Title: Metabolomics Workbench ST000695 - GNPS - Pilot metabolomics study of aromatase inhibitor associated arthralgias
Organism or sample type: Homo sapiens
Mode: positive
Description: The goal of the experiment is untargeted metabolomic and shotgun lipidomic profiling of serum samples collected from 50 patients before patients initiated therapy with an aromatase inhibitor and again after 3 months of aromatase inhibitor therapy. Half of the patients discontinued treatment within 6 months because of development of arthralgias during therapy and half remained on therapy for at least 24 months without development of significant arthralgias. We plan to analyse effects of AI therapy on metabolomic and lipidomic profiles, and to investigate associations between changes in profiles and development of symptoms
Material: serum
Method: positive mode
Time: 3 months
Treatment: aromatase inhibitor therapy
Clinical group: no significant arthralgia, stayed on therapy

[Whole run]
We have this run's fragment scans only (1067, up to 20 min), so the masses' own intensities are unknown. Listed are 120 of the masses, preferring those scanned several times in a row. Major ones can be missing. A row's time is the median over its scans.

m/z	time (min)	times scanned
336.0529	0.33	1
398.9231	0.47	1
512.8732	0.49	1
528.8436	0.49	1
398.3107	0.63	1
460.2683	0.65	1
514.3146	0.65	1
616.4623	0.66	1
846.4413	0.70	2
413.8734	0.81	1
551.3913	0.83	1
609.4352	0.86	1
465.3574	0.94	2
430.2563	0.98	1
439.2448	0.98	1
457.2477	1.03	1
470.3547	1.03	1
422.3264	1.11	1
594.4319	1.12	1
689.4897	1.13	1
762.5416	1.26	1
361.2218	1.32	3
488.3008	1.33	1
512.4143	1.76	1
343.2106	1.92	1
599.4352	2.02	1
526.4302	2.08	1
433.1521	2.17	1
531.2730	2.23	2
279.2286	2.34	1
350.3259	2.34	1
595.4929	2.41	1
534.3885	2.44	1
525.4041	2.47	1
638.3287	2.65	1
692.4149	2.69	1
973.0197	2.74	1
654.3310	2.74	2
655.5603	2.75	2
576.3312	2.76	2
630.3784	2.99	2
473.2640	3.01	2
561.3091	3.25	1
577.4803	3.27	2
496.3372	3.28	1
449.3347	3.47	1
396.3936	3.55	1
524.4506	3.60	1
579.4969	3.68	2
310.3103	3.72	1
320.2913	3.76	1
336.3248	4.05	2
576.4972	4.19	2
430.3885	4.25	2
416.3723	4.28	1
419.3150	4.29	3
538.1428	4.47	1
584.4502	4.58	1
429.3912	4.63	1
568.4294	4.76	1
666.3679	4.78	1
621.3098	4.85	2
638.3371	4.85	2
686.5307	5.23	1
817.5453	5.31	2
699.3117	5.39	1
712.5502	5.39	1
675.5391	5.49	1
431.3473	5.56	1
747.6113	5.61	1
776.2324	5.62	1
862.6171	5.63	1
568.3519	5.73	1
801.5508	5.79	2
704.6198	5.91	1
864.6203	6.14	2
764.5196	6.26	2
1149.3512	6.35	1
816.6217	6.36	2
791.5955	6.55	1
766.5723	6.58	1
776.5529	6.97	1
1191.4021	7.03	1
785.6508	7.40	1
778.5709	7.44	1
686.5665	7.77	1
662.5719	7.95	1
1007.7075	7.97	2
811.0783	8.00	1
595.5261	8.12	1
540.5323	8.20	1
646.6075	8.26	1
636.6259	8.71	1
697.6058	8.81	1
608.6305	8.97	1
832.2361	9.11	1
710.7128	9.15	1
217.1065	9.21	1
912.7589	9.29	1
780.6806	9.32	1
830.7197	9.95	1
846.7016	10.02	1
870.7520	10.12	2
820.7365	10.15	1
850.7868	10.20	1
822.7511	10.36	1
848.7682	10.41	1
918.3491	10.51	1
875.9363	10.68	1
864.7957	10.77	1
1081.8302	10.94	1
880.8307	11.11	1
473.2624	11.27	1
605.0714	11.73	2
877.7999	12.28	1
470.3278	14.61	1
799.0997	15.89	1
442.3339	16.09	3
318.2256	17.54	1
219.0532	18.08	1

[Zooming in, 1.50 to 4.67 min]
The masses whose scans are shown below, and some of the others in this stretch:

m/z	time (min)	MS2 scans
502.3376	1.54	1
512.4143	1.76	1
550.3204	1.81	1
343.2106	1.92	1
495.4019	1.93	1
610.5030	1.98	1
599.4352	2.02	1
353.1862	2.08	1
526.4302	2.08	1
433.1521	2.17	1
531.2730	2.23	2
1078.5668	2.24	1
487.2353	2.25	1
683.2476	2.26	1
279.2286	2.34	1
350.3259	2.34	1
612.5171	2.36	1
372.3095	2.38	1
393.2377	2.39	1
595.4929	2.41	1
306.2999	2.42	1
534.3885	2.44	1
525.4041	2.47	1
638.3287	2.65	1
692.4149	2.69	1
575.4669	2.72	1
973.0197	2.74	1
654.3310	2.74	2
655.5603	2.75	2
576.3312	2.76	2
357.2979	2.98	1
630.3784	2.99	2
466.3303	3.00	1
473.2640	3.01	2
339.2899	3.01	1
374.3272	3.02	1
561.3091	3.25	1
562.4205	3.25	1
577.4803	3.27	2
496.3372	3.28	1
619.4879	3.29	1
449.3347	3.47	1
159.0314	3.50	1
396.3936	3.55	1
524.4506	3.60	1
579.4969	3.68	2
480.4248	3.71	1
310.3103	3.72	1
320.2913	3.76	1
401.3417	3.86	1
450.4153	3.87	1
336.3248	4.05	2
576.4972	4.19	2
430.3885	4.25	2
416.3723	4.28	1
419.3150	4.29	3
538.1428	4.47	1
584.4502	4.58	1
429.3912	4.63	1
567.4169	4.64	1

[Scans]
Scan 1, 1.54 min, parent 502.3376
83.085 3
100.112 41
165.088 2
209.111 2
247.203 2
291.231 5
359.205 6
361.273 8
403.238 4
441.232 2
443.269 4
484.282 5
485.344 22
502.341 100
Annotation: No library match. No formula scored well. By mass alone: 100.112 C6H14N+, 83.085 C6H11+.

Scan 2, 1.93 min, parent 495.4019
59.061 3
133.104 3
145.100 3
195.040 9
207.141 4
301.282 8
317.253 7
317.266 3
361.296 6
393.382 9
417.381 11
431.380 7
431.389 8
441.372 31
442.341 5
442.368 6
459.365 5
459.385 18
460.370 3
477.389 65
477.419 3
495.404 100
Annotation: Best ion formula, uncertain: C30H55O5+.

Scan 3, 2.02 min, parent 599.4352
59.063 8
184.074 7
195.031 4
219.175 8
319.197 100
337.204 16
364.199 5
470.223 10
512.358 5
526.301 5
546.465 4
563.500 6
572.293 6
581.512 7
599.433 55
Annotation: Best ion formula, uncertain: C30H63O11+. This spectrum alone may not be enough to confirm it.

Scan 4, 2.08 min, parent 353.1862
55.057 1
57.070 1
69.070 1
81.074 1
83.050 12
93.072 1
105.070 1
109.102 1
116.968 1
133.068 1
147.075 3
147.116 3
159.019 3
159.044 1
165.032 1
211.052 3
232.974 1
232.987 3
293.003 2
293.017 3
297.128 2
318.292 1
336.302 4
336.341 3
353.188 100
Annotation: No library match. No formula scored well. By mass alone: 105.070 C8H9+, 83.050 C5H7O+, 69.070 C5H9+, 57.070 C4H9+.

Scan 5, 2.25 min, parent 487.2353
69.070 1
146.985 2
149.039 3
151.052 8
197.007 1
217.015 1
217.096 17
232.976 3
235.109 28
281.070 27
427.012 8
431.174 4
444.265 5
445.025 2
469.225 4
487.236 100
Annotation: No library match. No formula scored well. Precursor loses H2O to 469.225, C4H8 to 431.174. By mass alone: 69.070 C5H9+.

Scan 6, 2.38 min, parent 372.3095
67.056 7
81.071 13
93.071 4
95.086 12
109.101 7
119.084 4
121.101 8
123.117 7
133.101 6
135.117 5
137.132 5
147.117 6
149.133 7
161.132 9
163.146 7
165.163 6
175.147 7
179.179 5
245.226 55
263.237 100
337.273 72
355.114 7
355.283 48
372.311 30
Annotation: Tentative: MG 18:2 (C21H38O4, [M+NH4]+).
Peak assignments:
372.311 C21H42NO4+ (precursor)
337.273 C21H37O3+ (H2O + NH3 lost)
263.237 C18H31O+
245.226 C18H29+
179.179 C13H23+ (C8H19NO4 lost)
165.163 C12H21+
161.132 C12H17+
149.133 C11H17+
147.117 C11H15+
137.132 C10H17+
135.117 C10H15+
133.101 C10H13+
123.117 C9H15+
121.101 C9H13+
109.101 C8H13+
95.086 C7H11+
93.071 C7H9+
81.071 C6H9+

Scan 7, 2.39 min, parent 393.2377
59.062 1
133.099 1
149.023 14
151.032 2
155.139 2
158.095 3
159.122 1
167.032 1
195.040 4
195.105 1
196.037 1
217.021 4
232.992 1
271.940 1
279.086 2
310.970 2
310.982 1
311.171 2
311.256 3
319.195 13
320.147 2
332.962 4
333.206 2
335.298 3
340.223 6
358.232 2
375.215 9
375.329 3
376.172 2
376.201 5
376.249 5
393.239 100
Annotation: Elutes with scan 6, and the two masses fit one molecule, C21H38O4, as [M+NH4]+ there and [M+K]+ here. The ion is then C21H38KO4+.

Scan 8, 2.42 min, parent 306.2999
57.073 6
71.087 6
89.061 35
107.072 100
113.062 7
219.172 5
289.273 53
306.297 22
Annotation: Best ion formula, uncertain: C17H40NO3+. Another ion of the same compound would help confirm this.

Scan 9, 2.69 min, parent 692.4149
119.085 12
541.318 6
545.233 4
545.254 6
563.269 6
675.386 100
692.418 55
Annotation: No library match. No formula scored well. By mass alone: 119.085 C9H11+.

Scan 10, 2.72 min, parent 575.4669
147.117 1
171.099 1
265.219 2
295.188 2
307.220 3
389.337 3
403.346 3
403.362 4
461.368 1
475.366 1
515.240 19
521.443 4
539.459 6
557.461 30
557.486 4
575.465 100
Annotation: Best ion formula, uncertain: C36H63O5+. This scan alone may not settle the call.

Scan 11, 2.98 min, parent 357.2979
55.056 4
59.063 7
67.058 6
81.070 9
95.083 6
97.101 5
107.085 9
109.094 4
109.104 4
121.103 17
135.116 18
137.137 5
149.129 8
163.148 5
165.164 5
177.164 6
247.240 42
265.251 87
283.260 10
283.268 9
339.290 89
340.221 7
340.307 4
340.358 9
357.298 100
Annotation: The ion is C21H41O4+. This scan alone may not settle the call.

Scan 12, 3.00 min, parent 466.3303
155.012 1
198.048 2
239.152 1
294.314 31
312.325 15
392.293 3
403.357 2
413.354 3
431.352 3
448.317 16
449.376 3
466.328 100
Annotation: Likely the lipid LPE O-18:1 (C23H48NO6P, [M+H]+). (p = 0.88).
Peak assignments:
466.328 C23H49NO6P+ (precursor)
448.317 C23H47NO5P+ (H2O lost)
392.293 C20H43NO4P+ (C3H6O2 lost)
312.325 C20H42NO+ (C3H7O5P lost)
294.314 C20H40N+ (C3H9O6P lost)

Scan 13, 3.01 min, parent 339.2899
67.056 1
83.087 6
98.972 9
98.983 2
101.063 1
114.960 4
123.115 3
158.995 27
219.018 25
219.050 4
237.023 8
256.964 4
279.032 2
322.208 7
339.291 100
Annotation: The ion is C21H39O3+. May be an in-source fragment.

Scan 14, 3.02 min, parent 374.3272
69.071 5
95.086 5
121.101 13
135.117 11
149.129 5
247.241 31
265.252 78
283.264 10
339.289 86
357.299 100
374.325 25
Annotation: [M+NH4]+ of MG 18:1, C21H40O4. (p = 0.91).
Peak assignments:
374.325 C21H44NO4+ (precursor)
357.299 C21H41O4+ (NH3 lost)
339.289 C21H39O3+ (H2O + NH3 lost)
283.264 C18H35O2+ (C3H9NO2 lost)
265.252 C18H33O+
247.241 C18H31+
135.117 C10H15+
121.101 C9H13+
95.086 C7H11+

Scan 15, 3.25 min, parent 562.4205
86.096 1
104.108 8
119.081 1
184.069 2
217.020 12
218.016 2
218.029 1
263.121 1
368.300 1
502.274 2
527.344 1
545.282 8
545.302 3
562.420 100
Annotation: Best ion formula, uncertain: C30H61NO6P+.

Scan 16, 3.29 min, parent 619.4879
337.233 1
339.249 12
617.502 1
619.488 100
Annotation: Best ion formula, uncertain: C36H68NaO6+. (p = 0.62).
Peak assignments:
619.488 C36H68NaO6+ (precursor)
339.249 C18H36NaO4+
337.233 C18H34NaO4+

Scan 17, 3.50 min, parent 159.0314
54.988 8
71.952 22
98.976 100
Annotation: Likely inorganic or metal-containing ion. (p = 0.80)

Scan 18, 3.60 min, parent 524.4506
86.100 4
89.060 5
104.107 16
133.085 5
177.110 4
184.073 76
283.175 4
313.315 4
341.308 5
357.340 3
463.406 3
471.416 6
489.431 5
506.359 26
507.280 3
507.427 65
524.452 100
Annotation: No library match. No formula scored well. Precursor loses NH3 to 507.427. By mass alone: 104.107 C5H14NO+, 89.060 C4H9O2+.

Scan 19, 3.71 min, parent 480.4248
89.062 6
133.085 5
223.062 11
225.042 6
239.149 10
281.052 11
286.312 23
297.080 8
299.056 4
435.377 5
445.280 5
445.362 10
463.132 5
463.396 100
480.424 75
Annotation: Best ion formula, uncertain: C26H58NO6+. This spectrum alone may not be enough to confirm it.

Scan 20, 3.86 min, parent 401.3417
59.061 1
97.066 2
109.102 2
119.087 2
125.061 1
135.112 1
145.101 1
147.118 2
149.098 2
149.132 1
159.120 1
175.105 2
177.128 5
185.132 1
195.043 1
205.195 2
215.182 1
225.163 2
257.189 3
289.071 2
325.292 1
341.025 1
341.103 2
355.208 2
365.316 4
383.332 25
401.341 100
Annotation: C27H45O2+; most likely C27H44O2 as [M+H]+. No structure assigned. (p = 0.79).
Structure candidates for C27H44O2 [M+H]+, most likely first:
0.24 alfacalcidol, C=C1C(=CC=C2CCCC3(C)C2CCC3C(C)CCCC(C)C)CC(O)CC1O
0.05 cholesta-5,7-dien-3beta,25-diol, CC(CCCC(C)(C)O)C1CCC2C3=CC=C4CC(O)CCC4(C)C3CCC21C
0.04 7-alpha-hydroxy-4-cholesten-3-one, CC(C)CCCC(C)C1CCC2C3C(O)CC4=CC(=O)CCC4(C)C3CCC12C
0.67 other
Peak assignments:
401.341 C27H45O2+ (precursor)
383.332 C27H43O+ (H2O lost)
257.189 C18H25O+ (C9H20O lost)
205.195 C15H25+ (C12H20O2 lost)
185.132 C14H17+
149.132 C11H17+
145.101 C11H13+
109.102 C8H13+

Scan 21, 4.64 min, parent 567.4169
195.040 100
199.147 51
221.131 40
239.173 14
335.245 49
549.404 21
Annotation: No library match. Candidate ion formulas, none certain: C35H55N2O4+ 0.31.

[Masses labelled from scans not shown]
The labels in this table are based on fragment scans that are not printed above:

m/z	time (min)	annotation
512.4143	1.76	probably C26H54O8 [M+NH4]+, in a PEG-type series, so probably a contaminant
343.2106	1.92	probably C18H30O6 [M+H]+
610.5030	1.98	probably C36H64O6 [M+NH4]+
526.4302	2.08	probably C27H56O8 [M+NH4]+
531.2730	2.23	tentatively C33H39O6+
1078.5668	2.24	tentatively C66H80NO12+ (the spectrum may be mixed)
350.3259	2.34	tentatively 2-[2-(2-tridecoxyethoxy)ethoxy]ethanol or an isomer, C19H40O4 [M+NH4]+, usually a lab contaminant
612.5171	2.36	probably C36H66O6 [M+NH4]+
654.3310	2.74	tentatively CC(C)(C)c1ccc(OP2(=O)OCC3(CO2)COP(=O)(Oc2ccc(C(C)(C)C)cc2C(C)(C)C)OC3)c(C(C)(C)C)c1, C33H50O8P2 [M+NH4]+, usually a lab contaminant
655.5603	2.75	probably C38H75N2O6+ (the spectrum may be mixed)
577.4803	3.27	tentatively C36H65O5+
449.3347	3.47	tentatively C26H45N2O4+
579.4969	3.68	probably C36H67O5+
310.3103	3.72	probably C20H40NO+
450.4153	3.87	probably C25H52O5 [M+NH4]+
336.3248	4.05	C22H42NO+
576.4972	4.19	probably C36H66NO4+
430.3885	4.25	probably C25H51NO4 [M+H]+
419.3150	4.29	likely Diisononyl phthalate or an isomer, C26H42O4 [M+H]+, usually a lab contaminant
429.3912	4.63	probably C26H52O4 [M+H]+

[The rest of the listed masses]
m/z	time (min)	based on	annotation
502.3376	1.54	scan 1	unlabelled
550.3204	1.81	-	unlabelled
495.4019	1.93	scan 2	tentatively C30H55O5+
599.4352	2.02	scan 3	tentatively C30H63O11+
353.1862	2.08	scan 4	unlabelled
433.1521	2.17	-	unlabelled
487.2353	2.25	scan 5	unlabelled
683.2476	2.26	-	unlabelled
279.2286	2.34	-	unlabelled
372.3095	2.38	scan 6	tentatively MG 18:2 or an isomer, C21H38O4 [M+NH4]+
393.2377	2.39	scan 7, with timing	probably [M+K]+ of the molecule that gives 372.3095 (tentatively MG 18:2 or an isomer)
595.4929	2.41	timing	probably [M+H]+ of the molecule that gives 612.5171 (C36H66O6)
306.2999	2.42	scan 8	tentatively C17H40NO3+
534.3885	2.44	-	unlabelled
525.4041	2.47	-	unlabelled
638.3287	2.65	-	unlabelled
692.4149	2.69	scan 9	unlabelled
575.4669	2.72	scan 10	tentatively C36H63O5+
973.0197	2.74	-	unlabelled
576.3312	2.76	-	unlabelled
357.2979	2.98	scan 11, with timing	probably [M+H]+ of the molecule that gives 374.3272 (MG 18:1)
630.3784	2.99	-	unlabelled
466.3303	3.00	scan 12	likely LPE O-18:1, C23H48NO6P [M+H]+
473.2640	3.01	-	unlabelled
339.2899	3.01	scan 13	probably C21H39O3+
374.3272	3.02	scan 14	MG 18:1, C21H40O4 [M+NH4]+
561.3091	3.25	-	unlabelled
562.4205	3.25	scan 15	tentatively C30H61NO6P+
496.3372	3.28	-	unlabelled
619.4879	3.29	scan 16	tentatively C36H68NaO6+
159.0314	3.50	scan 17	probably an inorganic or metal-containing ion
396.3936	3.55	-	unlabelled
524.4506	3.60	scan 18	unlabelled
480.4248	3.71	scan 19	tentatively C26H58NO6+
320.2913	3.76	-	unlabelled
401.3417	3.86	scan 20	probably C27H44O2 [M+H]+
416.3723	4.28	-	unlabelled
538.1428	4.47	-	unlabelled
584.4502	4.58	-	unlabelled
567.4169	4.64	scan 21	unlabelled

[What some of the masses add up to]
- At 2.36 min, 2 masses probably come from one molecule, C36H66O6: 612.5171 [M+NH4]+ and 595.4929 [M+H]+.
- At 2.38 min, 2 masses probably come from one molecule, tentatively MG 18:2 or an isomer (C21H38O4): 372.3095 [M+NH4]+ and 393.2377 [M+K]+.
- At 3.02 min, 2 masses probably come from one molecule, MG 18:1 (C21H40O4): 374.3272 [M+NH4]+ and 357.2979 [M+H]+.